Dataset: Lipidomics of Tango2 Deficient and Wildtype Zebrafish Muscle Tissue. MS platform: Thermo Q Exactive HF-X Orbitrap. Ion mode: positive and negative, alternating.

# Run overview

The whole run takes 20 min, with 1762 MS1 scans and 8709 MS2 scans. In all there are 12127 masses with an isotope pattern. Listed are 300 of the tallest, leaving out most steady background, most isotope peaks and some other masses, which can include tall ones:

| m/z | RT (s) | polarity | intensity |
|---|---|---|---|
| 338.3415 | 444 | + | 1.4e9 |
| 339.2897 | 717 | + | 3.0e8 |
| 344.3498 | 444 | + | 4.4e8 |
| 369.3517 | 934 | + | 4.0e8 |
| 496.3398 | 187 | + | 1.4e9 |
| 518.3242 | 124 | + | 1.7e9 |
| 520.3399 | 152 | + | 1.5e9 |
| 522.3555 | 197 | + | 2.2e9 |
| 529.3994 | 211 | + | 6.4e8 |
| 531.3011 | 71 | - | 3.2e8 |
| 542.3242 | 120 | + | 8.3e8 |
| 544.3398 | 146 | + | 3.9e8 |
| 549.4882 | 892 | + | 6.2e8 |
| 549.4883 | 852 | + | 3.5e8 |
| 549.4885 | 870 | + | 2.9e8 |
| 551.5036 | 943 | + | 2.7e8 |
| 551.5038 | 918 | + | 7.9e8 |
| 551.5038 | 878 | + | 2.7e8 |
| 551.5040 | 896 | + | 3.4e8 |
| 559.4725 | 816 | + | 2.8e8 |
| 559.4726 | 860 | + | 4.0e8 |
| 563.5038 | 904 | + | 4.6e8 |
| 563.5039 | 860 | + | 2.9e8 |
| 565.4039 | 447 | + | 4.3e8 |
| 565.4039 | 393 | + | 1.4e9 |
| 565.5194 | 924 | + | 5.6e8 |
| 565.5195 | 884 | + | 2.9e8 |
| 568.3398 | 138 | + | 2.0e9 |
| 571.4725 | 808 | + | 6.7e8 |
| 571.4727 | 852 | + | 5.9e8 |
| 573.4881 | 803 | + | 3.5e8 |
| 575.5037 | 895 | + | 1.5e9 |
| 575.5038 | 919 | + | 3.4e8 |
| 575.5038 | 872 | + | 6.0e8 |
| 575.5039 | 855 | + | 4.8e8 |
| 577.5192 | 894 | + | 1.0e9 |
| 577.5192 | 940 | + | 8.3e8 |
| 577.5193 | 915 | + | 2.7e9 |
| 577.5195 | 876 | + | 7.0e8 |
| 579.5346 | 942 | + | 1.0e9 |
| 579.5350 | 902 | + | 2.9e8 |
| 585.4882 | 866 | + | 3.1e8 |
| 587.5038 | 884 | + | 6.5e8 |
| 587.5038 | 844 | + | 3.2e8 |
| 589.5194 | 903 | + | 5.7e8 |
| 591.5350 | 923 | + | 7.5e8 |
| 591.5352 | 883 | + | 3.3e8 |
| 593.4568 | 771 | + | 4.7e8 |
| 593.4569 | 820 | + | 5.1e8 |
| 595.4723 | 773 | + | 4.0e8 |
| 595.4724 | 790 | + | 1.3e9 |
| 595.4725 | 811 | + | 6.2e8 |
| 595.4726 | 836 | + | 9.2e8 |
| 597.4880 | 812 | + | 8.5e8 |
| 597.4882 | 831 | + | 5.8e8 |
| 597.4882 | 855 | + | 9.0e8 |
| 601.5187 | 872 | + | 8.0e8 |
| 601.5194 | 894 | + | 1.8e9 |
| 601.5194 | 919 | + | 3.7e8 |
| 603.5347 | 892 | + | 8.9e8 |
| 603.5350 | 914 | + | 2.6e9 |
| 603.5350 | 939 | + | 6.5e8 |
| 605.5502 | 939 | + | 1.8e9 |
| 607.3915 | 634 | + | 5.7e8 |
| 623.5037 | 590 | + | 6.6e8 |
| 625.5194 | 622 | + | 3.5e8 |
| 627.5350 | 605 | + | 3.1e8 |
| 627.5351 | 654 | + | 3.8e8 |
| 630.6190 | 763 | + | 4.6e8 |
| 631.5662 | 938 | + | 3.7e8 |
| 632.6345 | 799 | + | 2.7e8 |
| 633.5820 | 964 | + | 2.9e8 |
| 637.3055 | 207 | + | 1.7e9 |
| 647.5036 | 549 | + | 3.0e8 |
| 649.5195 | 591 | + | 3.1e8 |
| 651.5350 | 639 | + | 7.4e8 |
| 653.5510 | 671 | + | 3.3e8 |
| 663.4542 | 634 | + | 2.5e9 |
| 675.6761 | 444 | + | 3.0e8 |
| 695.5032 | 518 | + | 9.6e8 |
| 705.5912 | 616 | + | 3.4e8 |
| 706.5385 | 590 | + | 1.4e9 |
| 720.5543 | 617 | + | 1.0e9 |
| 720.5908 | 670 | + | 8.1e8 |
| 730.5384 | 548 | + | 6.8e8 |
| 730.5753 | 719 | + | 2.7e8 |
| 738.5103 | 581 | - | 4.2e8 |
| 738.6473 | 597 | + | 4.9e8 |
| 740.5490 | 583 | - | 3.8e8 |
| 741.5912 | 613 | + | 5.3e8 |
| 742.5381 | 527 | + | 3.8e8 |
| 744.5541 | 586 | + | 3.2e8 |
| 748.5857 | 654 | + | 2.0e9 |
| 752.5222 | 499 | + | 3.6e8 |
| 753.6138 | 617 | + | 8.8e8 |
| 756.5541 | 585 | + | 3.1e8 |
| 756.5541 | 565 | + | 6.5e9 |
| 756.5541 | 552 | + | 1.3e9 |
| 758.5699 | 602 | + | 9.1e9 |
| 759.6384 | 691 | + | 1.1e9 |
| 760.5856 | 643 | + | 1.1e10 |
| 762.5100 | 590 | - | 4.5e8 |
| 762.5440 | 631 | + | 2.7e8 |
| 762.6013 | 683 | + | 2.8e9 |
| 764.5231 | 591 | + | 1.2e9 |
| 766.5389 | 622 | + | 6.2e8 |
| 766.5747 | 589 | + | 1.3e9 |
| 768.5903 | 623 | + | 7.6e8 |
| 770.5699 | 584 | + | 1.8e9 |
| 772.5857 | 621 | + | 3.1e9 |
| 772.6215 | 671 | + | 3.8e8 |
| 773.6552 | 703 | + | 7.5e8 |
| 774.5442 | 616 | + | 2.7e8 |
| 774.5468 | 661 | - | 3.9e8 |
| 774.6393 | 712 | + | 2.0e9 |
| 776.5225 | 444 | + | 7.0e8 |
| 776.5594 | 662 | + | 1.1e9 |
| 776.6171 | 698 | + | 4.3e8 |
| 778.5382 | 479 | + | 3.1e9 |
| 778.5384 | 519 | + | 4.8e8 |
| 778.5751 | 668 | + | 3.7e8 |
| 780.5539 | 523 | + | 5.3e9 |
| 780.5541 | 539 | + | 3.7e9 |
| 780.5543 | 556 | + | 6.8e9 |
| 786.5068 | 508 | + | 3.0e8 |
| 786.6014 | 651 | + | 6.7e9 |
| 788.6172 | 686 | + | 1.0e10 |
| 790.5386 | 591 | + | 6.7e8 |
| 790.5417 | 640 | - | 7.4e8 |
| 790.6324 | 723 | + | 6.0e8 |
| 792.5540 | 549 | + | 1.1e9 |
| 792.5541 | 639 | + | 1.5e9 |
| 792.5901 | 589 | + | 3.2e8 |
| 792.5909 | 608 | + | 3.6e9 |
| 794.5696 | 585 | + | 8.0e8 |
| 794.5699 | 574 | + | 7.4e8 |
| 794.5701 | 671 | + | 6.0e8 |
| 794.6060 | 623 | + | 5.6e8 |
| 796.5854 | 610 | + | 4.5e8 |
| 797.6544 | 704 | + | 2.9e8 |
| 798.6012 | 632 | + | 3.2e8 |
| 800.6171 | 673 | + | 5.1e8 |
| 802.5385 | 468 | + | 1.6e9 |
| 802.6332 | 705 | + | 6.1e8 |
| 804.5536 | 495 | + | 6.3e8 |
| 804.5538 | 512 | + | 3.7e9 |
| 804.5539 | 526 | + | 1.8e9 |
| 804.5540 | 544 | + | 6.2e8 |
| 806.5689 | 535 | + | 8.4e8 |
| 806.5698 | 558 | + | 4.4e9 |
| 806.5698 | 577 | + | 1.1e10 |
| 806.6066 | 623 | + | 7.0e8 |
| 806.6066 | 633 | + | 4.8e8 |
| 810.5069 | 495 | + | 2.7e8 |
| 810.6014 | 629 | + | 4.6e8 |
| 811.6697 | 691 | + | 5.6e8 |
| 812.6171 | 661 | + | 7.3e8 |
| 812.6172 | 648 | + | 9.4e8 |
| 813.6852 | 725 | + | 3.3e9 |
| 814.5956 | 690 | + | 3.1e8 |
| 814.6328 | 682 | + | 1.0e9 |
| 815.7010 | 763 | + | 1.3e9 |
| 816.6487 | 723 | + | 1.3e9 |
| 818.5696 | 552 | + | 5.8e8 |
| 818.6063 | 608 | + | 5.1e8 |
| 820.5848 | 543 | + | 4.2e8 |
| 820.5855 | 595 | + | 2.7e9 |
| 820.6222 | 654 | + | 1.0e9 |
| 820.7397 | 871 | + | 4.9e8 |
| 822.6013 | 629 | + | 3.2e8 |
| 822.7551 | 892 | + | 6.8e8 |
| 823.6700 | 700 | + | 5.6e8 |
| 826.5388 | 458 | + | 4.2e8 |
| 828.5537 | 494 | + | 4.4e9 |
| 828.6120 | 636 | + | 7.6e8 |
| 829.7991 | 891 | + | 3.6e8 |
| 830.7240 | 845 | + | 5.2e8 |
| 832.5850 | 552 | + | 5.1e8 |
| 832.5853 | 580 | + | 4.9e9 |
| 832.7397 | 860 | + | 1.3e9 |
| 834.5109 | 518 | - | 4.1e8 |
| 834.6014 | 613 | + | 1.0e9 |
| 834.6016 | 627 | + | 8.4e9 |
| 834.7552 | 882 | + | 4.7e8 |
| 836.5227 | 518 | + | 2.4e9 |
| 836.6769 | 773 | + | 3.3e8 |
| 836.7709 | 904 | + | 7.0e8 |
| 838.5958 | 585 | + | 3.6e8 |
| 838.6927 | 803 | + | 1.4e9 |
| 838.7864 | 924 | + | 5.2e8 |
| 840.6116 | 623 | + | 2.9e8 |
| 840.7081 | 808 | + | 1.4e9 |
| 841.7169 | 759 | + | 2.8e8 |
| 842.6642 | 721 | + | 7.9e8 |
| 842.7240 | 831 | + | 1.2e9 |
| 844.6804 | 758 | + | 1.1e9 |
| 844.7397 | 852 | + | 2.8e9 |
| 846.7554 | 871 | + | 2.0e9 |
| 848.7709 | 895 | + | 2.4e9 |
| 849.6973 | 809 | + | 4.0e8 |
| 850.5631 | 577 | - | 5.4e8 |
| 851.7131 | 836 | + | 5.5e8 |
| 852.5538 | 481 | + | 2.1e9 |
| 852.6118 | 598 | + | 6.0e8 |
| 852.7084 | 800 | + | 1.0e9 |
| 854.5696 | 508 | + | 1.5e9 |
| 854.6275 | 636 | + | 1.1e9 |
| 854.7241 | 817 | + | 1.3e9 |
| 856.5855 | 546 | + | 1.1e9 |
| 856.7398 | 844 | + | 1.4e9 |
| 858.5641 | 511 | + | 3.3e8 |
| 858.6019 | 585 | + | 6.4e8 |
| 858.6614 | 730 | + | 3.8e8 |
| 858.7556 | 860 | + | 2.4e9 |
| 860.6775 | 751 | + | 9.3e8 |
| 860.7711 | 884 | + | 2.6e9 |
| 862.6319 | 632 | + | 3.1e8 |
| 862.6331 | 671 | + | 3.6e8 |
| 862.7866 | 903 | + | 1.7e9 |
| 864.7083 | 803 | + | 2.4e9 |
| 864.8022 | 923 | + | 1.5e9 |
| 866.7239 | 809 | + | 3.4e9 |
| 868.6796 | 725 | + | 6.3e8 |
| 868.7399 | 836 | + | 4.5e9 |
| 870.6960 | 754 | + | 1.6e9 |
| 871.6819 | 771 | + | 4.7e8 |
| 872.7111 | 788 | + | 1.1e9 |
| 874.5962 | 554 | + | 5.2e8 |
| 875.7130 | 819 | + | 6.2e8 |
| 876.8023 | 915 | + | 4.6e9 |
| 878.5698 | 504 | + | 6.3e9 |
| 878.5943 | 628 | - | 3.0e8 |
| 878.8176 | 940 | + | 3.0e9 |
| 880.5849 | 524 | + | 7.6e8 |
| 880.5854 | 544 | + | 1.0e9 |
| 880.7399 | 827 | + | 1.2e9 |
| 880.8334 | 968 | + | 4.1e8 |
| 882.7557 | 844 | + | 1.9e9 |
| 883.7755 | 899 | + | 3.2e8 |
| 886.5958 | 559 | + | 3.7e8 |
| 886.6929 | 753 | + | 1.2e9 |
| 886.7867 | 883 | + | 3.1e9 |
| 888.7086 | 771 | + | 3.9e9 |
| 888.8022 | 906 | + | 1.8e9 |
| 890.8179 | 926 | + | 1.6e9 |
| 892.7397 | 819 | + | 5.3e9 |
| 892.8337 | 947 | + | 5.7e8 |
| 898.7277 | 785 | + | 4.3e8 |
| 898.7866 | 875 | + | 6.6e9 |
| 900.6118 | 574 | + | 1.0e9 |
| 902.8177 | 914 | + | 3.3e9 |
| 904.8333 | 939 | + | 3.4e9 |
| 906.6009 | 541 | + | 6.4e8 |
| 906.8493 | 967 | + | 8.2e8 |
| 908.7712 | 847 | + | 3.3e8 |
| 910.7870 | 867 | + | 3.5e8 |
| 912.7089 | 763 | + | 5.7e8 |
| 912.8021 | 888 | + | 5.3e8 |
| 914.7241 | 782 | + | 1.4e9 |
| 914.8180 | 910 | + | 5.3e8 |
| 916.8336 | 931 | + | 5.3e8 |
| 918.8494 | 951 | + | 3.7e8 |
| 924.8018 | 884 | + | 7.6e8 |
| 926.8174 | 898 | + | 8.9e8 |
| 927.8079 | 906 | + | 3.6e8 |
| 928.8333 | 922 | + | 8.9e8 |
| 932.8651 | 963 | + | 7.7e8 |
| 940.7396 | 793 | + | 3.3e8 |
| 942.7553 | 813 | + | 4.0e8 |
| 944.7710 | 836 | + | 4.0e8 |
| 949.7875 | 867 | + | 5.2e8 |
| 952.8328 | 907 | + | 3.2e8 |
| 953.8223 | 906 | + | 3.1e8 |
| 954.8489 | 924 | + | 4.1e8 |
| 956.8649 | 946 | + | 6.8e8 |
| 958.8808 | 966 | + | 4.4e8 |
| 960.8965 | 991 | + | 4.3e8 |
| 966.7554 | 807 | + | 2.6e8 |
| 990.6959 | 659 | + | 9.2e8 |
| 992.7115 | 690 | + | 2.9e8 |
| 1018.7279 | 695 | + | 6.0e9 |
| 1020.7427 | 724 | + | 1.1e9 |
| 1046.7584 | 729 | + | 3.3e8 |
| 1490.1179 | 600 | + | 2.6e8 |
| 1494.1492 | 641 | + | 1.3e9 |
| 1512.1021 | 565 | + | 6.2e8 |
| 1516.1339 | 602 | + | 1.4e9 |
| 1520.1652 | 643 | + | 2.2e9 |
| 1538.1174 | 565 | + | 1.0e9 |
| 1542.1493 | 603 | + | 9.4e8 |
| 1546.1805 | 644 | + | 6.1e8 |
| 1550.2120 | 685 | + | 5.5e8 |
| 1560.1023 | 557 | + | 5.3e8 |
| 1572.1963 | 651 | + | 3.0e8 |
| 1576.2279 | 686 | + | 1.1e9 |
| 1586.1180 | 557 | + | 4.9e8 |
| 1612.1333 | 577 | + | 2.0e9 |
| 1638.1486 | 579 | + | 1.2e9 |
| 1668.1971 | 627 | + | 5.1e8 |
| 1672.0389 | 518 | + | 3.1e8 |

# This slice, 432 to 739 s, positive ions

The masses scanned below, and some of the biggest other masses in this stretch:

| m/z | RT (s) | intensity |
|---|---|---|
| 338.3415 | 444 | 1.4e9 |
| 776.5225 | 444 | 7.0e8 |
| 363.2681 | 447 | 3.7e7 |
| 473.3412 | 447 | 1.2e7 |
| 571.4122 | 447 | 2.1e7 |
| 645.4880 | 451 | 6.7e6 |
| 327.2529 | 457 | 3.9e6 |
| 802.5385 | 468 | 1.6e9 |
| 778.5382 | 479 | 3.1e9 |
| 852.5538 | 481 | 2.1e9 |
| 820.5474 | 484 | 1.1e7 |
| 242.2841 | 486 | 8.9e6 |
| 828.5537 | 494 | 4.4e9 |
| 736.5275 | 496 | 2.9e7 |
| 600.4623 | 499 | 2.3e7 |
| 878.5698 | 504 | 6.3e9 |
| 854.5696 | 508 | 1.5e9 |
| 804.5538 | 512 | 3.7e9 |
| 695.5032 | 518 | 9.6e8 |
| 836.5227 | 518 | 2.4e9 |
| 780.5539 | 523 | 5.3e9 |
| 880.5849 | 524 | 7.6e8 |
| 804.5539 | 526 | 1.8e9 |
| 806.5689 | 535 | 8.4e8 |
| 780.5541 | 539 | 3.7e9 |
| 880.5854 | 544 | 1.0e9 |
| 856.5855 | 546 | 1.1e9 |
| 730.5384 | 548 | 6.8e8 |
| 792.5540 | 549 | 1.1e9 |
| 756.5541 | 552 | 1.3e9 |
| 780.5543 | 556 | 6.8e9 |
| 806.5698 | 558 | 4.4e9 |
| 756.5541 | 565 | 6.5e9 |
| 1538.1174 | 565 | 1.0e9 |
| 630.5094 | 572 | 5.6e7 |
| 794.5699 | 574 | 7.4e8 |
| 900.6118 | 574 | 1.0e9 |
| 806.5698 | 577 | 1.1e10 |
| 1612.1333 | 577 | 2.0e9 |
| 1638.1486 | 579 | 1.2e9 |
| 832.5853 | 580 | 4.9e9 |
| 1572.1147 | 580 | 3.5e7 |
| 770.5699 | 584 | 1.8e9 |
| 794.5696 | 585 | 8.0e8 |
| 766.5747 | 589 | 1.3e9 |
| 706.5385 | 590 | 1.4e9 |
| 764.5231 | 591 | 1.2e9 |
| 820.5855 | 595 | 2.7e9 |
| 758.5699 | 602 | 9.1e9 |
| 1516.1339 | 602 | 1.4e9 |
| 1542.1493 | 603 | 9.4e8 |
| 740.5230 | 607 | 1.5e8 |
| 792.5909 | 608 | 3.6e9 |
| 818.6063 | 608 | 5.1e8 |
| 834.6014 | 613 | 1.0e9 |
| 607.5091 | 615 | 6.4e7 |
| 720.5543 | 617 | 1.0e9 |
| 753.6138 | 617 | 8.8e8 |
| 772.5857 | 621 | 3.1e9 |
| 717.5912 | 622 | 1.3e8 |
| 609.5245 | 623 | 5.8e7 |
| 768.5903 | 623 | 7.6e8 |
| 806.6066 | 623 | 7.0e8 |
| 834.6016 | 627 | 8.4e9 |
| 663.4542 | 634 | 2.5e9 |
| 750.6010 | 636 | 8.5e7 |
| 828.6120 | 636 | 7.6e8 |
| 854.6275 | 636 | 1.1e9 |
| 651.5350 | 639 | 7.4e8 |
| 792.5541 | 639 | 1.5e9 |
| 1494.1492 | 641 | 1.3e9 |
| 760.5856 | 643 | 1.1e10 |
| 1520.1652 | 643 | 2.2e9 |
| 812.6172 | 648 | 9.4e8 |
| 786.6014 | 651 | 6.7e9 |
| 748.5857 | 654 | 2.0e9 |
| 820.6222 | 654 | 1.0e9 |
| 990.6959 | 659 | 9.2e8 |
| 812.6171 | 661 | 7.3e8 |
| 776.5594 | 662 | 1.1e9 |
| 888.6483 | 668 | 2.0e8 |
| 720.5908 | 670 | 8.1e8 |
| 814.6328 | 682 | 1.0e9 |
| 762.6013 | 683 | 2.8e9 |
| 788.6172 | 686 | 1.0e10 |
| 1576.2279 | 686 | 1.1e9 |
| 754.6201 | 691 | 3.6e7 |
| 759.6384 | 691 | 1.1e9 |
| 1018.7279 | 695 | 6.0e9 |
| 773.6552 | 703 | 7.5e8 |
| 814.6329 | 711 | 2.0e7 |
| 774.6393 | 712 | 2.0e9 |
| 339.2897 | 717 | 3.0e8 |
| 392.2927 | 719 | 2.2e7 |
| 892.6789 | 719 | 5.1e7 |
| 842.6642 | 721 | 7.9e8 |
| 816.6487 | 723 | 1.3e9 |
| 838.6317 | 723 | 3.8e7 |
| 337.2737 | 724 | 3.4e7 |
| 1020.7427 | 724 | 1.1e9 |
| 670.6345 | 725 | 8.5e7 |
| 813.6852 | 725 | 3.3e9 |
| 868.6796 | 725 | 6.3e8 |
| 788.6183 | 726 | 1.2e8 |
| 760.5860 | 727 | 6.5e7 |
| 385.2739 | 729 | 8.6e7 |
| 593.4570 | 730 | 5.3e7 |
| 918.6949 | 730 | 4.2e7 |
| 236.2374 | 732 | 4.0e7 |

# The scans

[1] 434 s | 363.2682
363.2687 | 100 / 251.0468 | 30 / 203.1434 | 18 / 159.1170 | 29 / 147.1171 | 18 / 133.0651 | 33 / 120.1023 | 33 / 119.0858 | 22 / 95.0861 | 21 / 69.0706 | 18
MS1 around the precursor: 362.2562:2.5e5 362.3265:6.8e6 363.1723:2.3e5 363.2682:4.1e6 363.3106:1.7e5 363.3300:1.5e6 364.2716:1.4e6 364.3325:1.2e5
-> Likely formula C26H34O ([M+H]+, ion C26H35O+).
Peak formulas, by exact mass:
363.2687 C26H35O+ (precursor)
203.1434 C14H19O+ (loss of C12H16)
159.1170 C12H15+
147.1171 C11H15+
133.0651 C9H9O+
119.0858 C9H11+
95.0861 C7H11+
69.0706 C5H9+
Candidates, with the chance of each:
C=CC(C)=CC=CC=C(C)C=CC=C(C)C=CC1=C(C)C(=O)CCC1(C)C as [M+H]+ (in silico) (0.17)
C=CC(C)=CC=CC=C(C)C=CC=C(C)C=CC12OC1(C)CC(O)CC2(C)C as [M+H-H2O]+ (0.04)
other (0.79)

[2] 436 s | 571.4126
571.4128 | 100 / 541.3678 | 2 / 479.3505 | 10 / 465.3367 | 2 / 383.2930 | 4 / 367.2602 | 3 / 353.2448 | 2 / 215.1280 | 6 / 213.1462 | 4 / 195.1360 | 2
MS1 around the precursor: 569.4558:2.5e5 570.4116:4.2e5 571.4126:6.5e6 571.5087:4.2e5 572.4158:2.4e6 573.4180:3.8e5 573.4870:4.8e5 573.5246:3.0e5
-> No formula scored well. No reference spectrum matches.

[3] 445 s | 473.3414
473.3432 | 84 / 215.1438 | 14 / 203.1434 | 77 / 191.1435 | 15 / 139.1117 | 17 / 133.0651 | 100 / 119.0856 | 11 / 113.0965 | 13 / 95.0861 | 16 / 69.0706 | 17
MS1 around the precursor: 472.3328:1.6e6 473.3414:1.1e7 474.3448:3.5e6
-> Ion formula probably C33H45O2+.
Peak formulas, by exact mass:
473.3432 C33H45O2+ (precursor)
215.1438 C15H19O+
203.1434 C14H19O+
191.1435 C13H19O+
139.1117 C9H15O+
133.0651 C9H9O+
119.0856 C9H11+
113.0965 C7H13O+
95.0861 C7H11+
69.0706 C5H9+

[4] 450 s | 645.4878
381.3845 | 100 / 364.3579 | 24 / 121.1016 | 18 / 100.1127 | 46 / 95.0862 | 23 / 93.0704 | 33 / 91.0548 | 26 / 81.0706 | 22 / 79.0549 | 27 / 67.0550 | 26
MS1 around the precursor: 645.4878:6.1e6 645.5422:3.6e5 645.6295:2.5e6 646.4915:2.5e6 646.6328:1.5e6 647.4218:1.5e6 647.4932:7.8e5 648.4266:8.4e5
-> Small ions: 121.1016 C9H13+, 100.1127 C6H14N+, 95.0862 C7H11+, 93.0704 C7H9+, 91.0548 C7H7+, 81.0706 C6H9+, 79.0549 C6H7+, 67.0550 C5H7+. Commonly read as 91.0548 (benzyl or tropylium), though other structures fit. Tentative formulas, best first: C35H69N2O6S+, score 0.08. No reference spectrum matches.

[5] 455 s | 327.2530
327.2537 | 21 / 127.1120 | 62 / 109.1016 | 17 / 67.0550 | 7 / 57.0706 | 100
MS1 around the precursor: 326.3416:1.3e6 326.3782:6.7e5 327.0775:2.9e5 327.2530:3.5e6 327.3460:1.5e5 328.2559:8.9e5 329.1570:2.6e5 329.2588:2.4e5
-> Ion formula probably C19H35O4+.
Peak formulas, by exact mass:
327.2537 C19H35O4+ (precursor)
127.1120 C8H15O+
109.1016 C8H13+
67.0550 C5H7+
57.0706 C4H9+

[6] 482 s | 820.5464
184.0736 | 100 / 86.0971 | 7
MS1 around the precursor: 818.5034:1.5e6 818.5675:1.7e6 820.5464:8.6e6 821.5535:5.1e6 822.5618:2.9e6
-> Likely the lipid PC 38:7;O (C46H78NO9P, [M+H]+).
Peak formulas, by exact mass:
184.0736 C5H15NO4P+
86.0971 C5H12N+

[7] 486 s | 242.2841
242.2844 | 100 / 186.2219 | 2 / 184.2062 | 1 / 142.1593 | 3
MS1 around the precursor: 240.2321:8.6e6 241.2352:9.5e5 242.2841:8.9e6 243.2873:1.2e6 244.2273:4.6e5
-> Tentatively Tetrabutylammonium, CCCC[N+](CCCC)(CCCC)CCCC (C16H36N, [M]+). Class: Organonitrogen compounds.
Peak formulas, by exact mass:
242.2844 C16H36N+ (precursor)
186.2219 C12H28N+ (loss of C4H8)
184.2062 C12H26N+ (loss of C4H10)
142.1593 C9H20N+ (loss of C7H16)
Candidates for C16H36N [M]+, with the chance of each:
Tetrabutylammonium, CCCC[N+](CCCC)(CCCC)CCCC (0.54)
other (0.46)

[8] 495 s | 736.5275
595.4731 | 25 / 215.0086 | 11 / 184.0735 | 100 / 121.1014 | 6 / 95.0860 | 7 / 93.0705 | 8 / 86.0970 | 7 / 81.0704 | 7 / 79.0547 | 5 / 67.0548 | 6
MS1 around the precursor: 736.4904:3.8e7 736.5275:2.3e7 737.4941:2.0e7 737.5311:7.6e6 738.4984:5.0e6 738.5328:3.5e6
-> Ion formula probably C42H75NO7P+. The spectrum may be mixed.
Peak formulas, by exact mass:
184.0735 C5H15NO4P+
121.1014 C9H13+
95.0860 C7H11+
93.0705 C7H9+
86.0970 C5H12N+
81.0704 C6H9+
79.0547 C6H7+
67.0548 C5H7+

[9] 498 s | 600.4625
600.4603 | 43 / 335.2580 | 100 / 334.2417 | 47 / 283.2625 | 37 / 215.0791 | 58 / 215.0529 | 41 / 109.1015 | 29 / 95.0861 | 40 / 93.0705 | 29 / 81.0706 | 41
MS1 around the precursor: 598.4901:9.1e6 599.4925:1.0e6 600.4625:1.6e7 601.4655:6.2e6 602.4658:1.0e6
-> Small ions: 109.1015 C8H13+, 95.0861 C7H11+, 93.0705 C7H9+, 81.0706 C6H9+. No formula scored well. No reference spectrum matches.

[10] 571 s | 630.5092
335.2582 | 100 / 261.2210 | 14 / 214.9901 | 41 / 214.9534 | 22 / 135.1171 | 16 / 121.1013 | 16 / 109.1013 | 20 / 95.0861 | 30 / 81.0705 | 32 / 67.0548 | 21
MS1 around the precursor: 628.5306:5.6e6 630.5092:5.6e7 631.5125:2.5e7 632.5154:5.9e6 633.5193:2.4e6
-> Ion formula probably C39H68NO5+.
Peak formulas, by exact mass:
335.2582 C21H35O3+
135.1171 C10H15+
121.1013 C9H13+
109.1013 C8H13+
95.0861 C7H11+
81.0705 C6H9+
67.0548 C5H7+

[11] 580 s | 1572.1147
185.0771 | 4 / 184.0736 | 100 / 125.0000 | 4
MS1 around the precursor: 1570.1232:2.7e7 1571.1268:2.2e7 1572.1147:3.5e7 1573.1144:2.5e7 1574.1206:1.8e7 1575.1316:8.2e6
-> Ion formula probably C86H161N2O18P2+.
Peak formulas, by exact mass:
184.0736 C5H15NO4P+

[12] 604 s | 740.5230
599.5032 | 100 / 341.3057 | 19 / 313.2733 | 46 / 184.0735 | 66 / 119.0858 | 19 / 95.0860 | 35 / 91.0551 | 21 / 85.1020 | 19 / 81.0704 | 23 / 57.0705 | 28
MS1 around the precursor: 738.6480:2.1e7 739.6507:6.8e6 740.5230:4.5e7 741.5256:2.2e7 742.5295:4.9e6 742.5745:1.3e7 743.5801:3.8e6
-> Ion formula C41H75NO8P+; adduct and structure open.
Peak formulas, by exact mass:
341.3057 C21H41O3+
184.0735 C5H15NO4P+
119.0858 C9H11+
95.0860 C7H11+
91.0551 C7H7+
85.1020 C6H13+
81.0704 C6H9+
57.0705 C4H9+

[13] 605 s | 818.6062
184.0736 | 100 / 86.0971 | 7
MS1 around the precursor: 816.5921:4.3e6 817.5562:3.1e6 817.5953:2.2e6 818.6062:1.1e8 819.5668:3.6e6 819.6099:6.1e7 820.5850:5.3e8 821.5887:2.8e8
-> Likely formula C48H84NO7P ([M+H]+, ion C48H85NO7P+). Class: Glycerophospholipids.
Peak formulas, by exact mass:
184.0736 C5H15NO4P+
86.0971 C5H12N+

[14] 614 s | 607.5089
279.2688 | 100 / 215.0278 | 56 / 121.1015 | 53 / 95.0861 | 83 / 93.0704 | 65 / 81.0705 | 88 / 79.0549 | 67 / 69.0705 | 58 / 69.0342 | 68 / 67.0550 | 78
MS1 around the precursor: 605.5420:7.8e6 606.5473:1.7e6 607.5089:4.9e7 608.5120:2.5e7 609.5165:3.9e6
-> Ion formula probably C41H67O3+.
Peak formulas, by exact mass:
279.2688 C19H35O+
121.1015 C9H13+
95.0861 C7H11+
93.0704 C7H9+
81.0705 C6H9+
79.0549 C6H7+
69.0705 C5H9+
69.0342 C4H5O+
67.0550 C5H7+

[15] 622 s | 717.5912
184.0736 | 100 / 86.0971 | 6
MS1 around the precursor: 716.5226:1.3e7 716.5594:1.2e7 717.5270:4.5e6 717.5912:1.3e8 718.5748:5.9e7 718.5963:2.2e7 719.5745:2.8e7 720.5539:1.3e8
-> A weak lead: SM 35:1;O2, C40H82N2O6P, [M]+.
Peak formulas, by exact mass:
184.0736 C5H15NO4P+
86.0971 C5H12N+

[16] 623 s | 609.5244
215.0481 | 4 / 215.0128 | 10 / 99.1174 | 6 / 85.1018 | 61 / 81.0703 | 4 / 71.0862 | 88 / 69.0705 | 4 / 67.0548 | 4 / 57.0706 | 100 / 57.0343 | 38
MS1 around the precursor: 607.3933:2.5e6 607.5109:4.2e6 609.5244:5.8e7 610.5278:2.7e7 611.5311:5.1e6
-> Tentative formulas, best first: C41H69O3+, score 0.88. If right, neutral C41H68O3, [M+H]+. If C41H69O3+: assigned ions: 99.1174 C7H15+, 85.1018 C6H13+, 81.0703 C6H9+, 71.0862 C5H11+, 67.0548 C5H7+, 57.0706 C4H9+, 57.0343 C3H5O+. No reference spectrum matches.

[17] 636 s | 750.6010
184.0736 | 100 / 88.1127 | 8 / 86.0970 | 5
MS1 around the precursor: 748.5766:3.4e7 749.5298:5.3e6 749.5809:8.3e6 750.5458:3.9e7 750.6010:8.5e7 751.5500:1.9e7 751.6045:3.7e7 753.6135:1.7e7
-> Tentative formulas, best first: C41H85NO8P+, score 0.87. If right, neutral C41H84NO8P, [M+H]+. If C41H85NO8P+: assigned ions: 184.0736 C5H15NO4P+, 88.1127 C5H14N+, 86.0970 C5H12N+. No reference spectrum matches.

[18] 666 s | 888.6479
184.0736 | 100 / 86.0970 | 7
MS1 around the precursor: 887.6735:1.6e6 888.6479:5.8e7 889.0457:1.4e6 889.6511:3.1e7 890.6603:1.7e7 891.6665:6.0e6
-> Lipid PC 44:7 (C52H90NO8P, [M+H]+); chains and positions are not fixed.
Peak formulas, by exact mass:
184.0736 C5H15NO4P+
86.0970 C5H12N+

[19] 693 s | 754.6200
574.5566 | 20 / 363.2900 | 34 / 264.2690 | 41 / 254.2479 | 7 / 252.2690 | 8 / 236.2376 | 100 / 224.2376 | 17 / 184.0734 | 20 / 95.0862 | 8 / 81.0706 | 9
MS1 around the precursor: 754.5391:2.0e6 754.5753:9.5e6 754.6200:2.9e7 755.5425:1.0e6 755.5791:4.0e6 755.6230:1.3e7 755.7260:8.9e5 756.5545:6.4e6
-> Fragments are those of a hexosylceramide. Mass fits HexCer 38:2;O2, C44H83NO8, as [M+H]+.
Peak formulas, by exact mass:
574.5566 C38H72NO2+ (loss of C6H12O6)
363.2900 C23H39O3+
264.2690 C18H34N+
254.2479 C16H32NO+
252.2690 C17H34N+
236.2376 C16H30N+
224.2376 C15H30N+
95.0862 C7H11+
81.0706 C6H9+

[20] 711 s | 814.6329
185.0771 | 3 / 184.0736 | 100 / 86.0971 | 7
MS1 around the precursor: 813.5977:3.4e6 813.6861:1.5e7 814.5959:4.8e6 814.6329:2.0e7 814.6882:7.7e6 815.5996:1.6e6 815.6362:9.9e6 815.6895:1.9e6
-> PC 38:2, C46H88NO8P, [M+H]+; phosphatidylcholine by its class-specific fragments.
Peak formulas, by exact mass:
184.0736 C5H15NO4P+
86.0971 C5H12N+

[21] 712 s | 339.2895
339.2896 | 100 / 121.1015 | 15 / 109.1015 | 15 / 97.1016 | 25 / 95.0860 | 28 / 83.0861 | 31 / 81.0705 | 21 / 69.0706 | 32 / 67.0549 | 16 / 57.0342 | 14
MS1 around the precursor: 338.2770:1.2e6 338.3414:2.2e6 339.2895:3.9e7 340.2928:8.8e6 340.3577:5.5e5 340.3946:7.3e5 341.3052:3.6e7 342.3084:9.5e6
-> Ion formula C21H39O3+; adduct and structure open. Class: Glycerolipids. May be an in-source fragment.
Peak formulas, by exact mass:
339.2896 C21H39O3+ (precursor)
121.1015 C9H13+
109.1015 C8H13+
97.1016 C7H13+
95.0860 C7H11+
83.0861 C6H11+
81.0705 C6H9+
69.0706 C5H9+
67.0549 C5H7+
57.0342 C3H5O+

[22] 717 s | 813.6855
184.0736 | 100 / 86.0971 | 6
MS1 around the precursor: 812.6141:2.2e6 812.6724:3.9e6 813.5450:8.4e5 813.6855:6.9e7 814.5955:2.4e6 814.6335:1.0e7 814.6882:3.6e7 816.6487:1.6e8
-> Lipid: SM 42:2;O2 (C47H93N2O6P, [M+H]+).
Peak formulas, by exact mass:
184.0736 C5H15NO4P+
86.0971 C5H12N+

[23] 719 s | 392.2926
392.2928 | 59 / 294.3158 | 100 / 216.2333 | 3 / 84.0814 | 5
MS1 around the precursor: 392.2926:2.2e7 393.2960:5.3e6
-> Ion formula probably C20H43NO4P+. May be an in-source fragment.
Peak formulas, by exact mass:
392.2928 C20H43NO4P+ (precursor)
294.3158 C20H40N+ (loss of H3PO4)
84.0814 C5H10N+

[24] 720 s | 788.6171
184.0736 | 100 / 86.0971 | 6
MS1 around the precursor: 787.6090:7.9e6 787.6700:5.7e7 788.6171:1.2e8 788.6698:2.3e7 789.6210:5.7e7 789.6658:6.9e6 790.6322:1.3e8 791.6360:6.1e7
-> phosphatidylcholine; PC 36:1; C44H86NO8P; [M+H]+.
Peak formulas, by exact mass:
184.0736 C5H15NO4P+
86.0971 C5H12N+

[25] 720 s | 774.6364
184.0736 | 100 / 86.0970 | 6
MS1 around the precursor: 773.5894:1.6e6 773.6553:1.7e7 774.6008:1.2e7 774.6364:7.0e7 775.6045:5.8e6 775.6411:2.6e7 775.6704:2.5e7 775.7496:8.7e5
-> ether phosphatidylcholine; PC O-36:1; C44H88NO7P; [M+H]+.
Peak formulas, by exact mass:
184.0736 C5H15NO4P+
86.0970 C5H12N+

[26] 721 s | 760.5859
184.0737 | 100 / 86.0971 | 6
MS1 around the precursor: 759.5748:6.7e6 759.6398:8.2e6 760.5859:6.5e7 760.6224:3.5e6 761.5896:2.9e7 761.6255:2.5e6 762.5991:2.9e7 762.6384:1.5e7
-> Lipid: PC 34:1 (C42H82NO8P, [M+H]+).
Peak formulas, by exact mass:
184.0737 C5H15NO4P+
86.0971 C5H12N+

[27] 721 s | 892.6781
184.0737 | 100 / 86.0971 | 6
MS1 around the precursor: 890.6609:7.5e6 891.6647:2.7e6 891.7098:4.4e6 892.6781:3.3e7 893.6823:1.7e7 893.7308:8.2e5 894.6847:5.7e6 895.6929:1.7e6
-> Lipid PC 44:5 (C52H94NO8P, [M+H]+); chains and positions are not fixed.
Peak formulas, by exact mass:
184.0737 C5H15NO4P+
86.0971 C5H12N+

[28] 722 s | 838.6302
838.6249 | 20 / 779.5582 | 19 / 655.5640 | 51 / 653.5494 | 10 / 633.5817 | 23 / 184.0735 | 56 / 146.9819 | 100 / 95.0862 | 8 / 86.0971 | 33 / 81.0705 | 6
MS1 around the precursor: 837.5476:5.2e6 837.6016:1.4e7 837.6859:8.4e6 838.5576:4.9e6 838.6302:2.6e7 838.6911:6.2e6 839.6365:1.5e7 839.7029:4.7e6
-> Lipid PC 38:1 (C46H90NO8P, [M+Na]+); chains and positions are not fixed. This ion alone may not settle the call.
Peak formulas, by exact mass:
838.6249 C46H90NNaO8P+ (precursor)
779.5582 C43H81NaO8P+ (loss of C3H9N)
655.5640 C41H76NaO4+ (loss of C5H14NO4P)
146.9819 C2H5NaO4P+
95.0862 C7H11+
86.0971 C5H12N+
81.0705 C6H9+

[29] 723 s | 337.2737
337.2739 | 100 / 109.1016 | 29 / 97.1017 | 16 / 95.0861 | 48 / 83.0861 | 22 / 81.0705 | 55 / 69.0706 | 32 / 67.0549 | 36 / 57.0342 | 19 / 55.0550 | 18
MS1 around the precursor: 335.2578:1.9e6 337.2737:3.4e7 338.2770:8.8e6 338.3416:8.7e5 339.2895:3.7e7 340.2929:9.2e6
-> Ion formula C21H37O3+; adduct and structure open.
Peak formulas, by exact mass:
337.2739 C21H37O3+ (precursor)
109.1016 C8H13+
97.1017 C7H13+
95.0861 C7H11+
83.0861 C6H11+
81.0705 C6H9+
69.0706 C5H9+
67.0549 C5H7+
57.0342 C3H5O+
55.0550 C4H7+

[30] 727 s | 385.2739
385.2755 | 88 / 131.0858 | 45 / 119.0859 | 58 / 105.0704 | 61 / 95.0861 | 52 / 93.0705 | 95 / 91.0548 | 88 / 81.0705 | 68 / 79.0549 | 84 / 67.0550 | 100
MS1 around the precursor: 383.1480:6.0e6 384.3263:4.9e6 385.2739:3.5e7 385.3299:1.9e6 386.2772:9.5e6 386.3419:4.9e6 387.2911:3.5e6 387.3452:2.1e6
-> Ion formula C25H37O3+; adduct and structure open.
Peak formulas, by exact mass:
385.2755 C25H37O3+ (precursor)
131.0858 C10H11+
119.0859 C9H11+
105.0704 C8H9+
95.0861 C7H11+
93.0705 C7H9+
91.0548 C7H7+
81.0705 C6H9+
79.0549 C6H7+
67.0550 C5H7+

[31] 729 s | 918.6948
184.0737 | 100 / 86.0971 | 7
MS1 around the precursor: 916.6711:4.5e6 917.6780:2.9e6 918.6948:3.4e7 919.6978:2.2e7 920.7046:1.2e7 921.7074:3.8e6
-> Fragments are those of a phosphatidylcholine. Mass fits PC 46:6, C54H96NO8P, as [M+H]+.
Peak formulas, by exact mass:
184.0737 C5H15NO4P+
86.0971 C5H12N+

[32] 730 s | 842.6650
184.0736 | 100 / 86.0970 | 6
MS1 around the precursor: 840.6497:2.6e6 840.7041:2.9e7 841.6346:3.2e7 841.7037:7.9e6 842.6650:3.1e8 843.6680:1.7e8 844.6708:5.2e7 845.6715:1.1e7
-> Level 3: PC 40:2 | C48H92NO8P | [M+H]+.
Peak formulas, by exact mass:
184.0736 C5H15NO4P+
86.0970 C5H12N+

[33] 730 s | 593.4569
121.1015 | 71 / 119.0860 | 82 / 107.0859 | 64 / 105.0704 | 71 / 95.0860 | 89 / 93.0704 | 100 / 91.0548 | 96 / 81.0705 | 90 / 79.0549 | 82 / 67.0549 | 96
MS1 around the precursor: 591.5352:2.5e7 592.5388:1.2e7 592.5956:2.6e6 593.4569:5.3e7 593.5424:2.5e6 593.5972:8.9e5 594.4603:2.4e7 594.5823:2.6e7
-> Ion formula C39H61O4+; adduct and structure open.
Peak formulas, by exact mass:
121.1015 C9H13+
119.0860 C9H11+
107.0859 C8H11+
105.0704 C8H9+
95.0860 C7H11+
93.0704 C7H9+
91.0548 C7H7+
81.0705 C6H9+
79.0549 C6H7+
67.0549 C5H7+

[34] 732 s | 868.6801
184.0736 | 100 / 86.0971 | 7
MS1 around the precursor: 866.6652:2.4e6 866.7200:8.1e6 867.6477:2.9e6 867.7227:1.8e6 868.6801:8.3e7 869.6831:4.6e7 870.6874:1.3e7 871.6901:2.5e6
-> Likely formula C50H94NO8P ([M+H]+, ion C50H95NO8P+). Class: Glycerophospholipids.
Peak formulas, by exact mass:
184.0736 C5H15NO4P+
86.0971 C5H12N+

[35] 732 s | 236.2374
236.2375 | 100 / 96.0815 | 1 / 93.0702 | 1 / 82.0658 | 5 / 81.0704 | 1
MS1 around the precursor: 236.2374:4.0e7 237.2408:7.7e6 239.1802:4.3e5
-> Likely formula C16H29N ([M+H]+, ion C16H30N+).
Peak formulas, by exact mass:
236.2375 C16H30N+ (precursor)
96.0815 C6H10N+ (loss of C10H20)
93.0702 C7H9+ (loss of C9H21N)
82.0658 C5H8N+ (loss of C11H22)
81.0704 C6H9+ (loss of C10H21N)
Candidates for C16H29N [M+H]+, with the chance of each:
1-dodecylpyrrole, CCCCCCCCCCCCn1cccc1 (0.12)
hexadec-3-enenitrile, CCCCCCCCCCCCC=CCC#N (0.05)
other (0.83)

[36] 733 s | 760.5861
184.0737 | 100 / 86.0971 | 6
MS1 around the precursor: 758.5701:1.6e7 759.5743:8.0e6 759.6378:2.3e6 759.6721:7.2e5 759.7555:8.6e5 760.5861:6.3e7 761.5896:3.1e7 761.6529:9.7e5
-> Likely formula C42H82NO8P ([M+H]+, ion C42H83NO8P+). Class: Glycerophospholipids.
Peak formulas, by exact mass:
184.0737 C5H15NO4P+
86.0971 C5H12N+

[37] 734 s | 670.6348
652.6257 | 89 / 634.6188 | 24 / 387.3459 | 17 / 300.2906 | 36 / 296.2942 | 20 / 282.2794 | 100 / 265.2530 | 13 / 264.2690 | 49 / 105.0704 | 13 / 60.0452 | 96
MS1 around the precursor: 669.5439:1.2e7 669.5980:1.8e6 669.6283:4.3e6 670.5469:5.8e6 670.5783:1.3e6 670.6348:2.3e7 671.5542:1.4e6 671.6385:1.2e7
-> Likely formula C41H83NO5 ([M+H]+, ion C41H84NO5+). Class: Sphingolipids.
Peak formulas, by exact mass:
652.6257 C41H82NO4+ (loss of H2O)
300.2906 C18H38NO2+
282.2794 C18H36NO+
265.2530 C18H33O+
264.2690 C18H34N+
105.0704 C8H9+
60.0452 C2H6NO+

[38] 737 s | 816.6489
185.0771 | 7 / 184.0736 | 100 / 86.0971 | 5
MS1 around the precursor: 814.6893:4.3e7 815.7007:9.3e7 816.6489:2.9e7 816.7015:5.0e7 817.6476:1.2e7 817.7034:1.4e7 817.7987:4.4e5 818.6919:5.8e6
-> This mass peaks at the same time as that of scan 28, and together they fit one molecule, C46H90NO8P, as [M+Na]+ there and [M+H]+ here. The ion is then C46H91NO8P+.
Peak formulas, by exact mass:
184.0736 C5H15NO4P+
86.0971 C5H12N+

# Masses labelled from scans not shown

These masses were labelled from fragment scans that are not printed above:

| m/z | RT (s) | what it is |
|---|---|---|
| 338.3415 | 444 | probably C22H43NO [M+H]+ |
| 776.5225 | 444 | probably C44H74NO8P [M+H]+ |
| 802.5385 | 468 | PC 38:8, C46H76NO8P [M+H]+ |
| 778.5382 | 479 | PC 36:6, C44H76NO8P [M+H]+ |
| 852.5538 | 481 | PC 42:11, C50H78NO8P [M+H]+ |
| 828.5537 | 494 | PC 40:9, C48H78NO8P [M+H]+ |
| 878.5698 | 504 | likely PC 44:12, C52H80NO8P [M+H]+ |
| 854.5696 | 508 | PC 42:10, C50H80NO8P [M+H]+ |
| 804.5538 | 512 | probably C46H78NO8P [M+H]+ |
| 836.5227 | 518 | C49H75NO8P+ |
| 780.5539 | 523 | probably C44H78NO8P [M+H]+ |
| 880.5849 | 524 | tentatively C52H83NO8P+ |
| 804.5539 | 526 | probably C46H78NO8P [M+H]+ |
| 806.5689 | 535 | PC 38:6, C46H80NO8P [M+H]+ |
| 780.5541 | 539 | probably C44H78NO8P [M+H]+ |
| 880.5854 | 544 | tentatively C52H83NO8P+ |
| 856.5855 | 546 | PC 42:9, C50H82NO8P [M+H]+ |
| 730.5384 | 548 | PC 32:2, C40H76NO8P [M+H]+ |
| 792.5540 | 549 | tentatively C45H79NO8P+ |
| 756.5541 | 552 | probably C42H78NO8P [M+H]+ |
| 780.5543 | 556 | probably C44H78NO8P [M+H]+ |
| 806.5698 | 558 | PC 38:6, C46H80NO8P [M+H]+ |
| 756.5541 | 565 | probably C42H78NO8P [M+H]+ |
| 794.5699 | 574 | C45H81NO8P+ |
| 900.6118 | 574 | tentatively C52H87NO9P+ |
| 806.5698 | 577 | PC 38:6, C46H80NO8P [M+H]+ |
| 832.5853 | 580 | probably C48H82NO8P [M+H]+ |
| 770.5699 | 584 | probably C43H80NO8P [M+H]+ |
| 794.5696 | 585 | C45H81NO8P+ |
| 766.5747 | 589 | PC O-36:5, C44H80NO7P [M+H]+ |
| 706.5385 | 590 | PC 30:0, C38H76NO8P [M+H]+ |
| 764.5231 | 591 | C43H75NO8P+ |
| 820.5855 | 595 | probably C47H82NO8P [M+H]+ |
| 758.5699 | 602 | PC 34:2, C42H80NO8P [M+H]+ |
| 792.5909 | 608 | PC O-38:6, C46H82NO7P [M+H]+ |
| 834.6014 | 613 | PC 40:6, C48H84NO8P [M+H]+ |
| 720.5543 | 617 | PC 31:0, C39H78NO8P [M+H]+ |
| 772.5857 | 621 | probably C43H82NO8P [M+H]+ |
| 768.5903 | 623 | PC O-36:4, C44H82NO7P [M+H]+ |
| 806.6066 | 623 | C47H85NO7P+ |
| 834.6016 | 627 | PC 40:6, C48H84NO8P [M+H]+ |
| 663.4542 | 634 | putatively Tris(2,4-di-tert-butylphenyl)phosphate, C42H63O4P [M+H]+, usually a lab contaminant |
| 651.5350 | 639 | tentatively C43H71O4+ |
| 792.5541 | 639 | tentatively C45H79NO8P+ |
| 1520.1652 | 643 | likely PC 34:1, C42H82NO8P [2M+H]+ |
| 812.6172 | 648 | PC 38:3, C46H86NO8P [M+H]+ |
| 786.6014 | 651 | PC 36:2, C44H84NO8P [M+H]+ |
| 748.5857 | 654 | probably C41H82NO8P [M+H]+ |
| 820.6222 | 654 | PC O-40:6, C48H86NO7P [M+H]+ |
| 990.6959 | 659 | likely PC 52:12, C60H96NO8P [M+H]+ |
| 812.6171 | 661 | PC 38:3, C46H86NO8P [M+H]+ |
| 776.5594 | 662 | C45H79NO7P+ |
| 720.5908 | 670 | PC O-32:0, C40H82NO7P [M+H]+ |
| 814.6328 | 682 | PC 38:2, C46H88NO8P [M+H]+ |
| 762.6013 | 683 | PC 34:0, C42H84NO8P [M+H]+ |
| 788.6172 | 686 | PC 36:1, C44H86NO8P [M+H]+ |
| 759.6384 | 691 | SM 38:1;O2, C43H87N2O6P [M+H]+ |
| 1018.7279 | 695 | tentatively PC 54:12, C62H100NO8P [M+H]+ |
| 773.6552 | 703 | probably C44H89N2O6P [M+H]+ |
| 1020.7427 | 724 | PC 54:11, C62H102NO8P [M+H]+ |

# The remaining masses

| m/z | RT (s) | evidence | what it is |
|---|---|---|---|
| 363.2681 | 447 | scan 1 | probably C26H34O [M+H]+ |
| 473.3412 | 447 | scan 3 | tentatively C33H45O2+ |
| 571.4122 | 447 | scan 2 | no label |
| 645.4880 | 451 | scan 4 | no label |
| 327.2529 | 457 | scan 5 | tentatively C19H35O4+ |
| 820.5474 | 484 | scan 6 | likely PC 38:7;O, C46H78NO9P [M+H]+ |
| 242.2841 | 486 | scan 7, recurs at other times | tentatively Tetrabutylammonium, C16H36N [M]+, usually a lab contaminant (perhaps background, or a peak's tail) |
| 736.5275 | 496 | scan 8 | tentatively C42H75NO7P+ (the spectrum may be mixed) |
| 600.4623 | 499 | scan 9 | no label |
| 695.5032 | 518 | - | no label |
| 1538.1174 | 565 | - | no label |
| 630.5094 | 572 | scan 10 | tentatively C39H68NO5+ |
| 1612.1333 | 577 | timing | probably [2M+H]+ of the molecule that gives 806.5698 (PC 38:6) |
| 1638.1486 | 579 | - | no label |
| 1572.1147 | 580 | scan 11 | tentatively C86H161N2O18P2+ |
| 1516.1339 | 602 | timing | probably [2M+H]+ of the molecule that gives 758.5699 (PC 34:2) |
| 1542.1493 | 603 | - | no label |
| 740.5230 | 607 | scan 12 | C41H75NO8P+ |
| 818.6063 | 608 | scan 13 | probably C48H84NO7P [M+H]+ |
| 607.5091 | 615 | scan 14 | tentatively C41H67O3+ |
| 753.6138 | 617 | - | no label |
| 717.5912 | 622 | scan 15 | tentatively SM 35:1;O2, C40H82N2O6P [M]+ |
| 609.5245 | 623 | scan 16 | no label |
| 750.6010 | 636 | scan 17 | no label |
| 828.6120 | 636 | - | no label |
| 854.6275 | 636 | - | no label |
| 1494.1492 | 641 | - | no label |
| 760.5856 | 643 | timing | probably [M+H]+ of the molecule that gives 1520.1652 (likely PC 34:1) |
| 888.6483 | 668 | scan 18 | PC 44:7, C52H90NO8P [M+H]+ |
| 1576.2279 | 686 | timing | probably [2M+H]+ of the molecule that gives 788.6172 (PC 36:1) |
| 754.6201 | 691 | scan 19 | HexCer 38:2;O2, C44H83NO8 [M+H]+ |
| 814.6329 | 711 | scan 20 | PC 38:2, C46H88NO8P [M+H]+ |
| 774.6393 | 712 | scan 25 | PC O-36:1, C44H88NO7P [M+H]+ |
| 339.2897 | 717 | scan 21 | C21H39O3+ |
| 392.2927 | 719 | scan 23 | tentatively C20H43NO4P+ |
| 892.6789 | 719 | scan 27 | PC 44:5, C52H94NO8P [M+H]+ |
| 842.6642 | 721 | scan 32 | PC 40:2, C48H92NO8P [M+H]+ |
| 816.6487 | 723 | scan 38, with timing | probably [M+H]+ of the molecule that gives 838.6317 (likely PC 38:1) |
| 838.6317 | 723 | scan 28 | likely PC 38:1, C46H90NO8P [M+Na]+ |
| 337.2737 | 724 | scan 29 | C21H37O3+ |
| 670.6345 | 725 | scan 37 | probably C41H83NO5 [M+H]+ |
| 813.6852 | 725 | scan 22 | SM 42:2;O2, C47H93N2O6P [M+H]+ |
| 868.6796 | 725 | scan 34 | probably C50H94NO8P [M+H]+ |
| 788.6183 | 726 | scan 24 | PC 36:1, C44H86NO8P [M+H]+ |
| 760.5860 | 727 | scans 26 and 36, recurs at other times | PC 34:1, C42H82NO8P [M+H]+ (perhaps background, or a peak's tail) |
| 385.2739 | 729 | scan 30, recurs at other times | C25H37O3+ (perhaps background, or a peak's tail) |
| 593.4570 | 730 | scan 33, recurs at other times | C39H61O4+ (perhaps background, or a peak's tail) |
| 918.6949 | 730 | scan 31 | PC 46:6, C54H96NO8P [M+H]+ |
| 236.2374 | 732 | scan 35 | probably C16H29N [M+H]+ |

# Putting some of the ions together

- At 577 s, 2 masses probably come from one molecule, PC 38:6 (C46H80NO8P): 806.5698 [M+H]+ and 1612.1333 [2M+H]+.
- At 602 s, 2 masses probably come from one molecule, PC 34:2 (C42H80NO8P): 758.5699 [M+H]+ and 1516.1339 [2M+H]+.
- At 643 s, 2 masses probably come from one molecule, likely PC 34:1 (C42H82NO8P): 1520.1652 [2M+H]+ and 760.5856 [M+H]+.
- At 686 s, 2 masses probably come from one molecule, PC 36:1 (C44H86NO8P): 788.6172 [M+H]+ and 1576.2279 [2M+H]+.
- At 723 s, 2 masses probably come from one molecule, likely PC 38:1 (C46H90NO8P): 838.6317 [M+Na]+ and 816.6487 [M+H]+.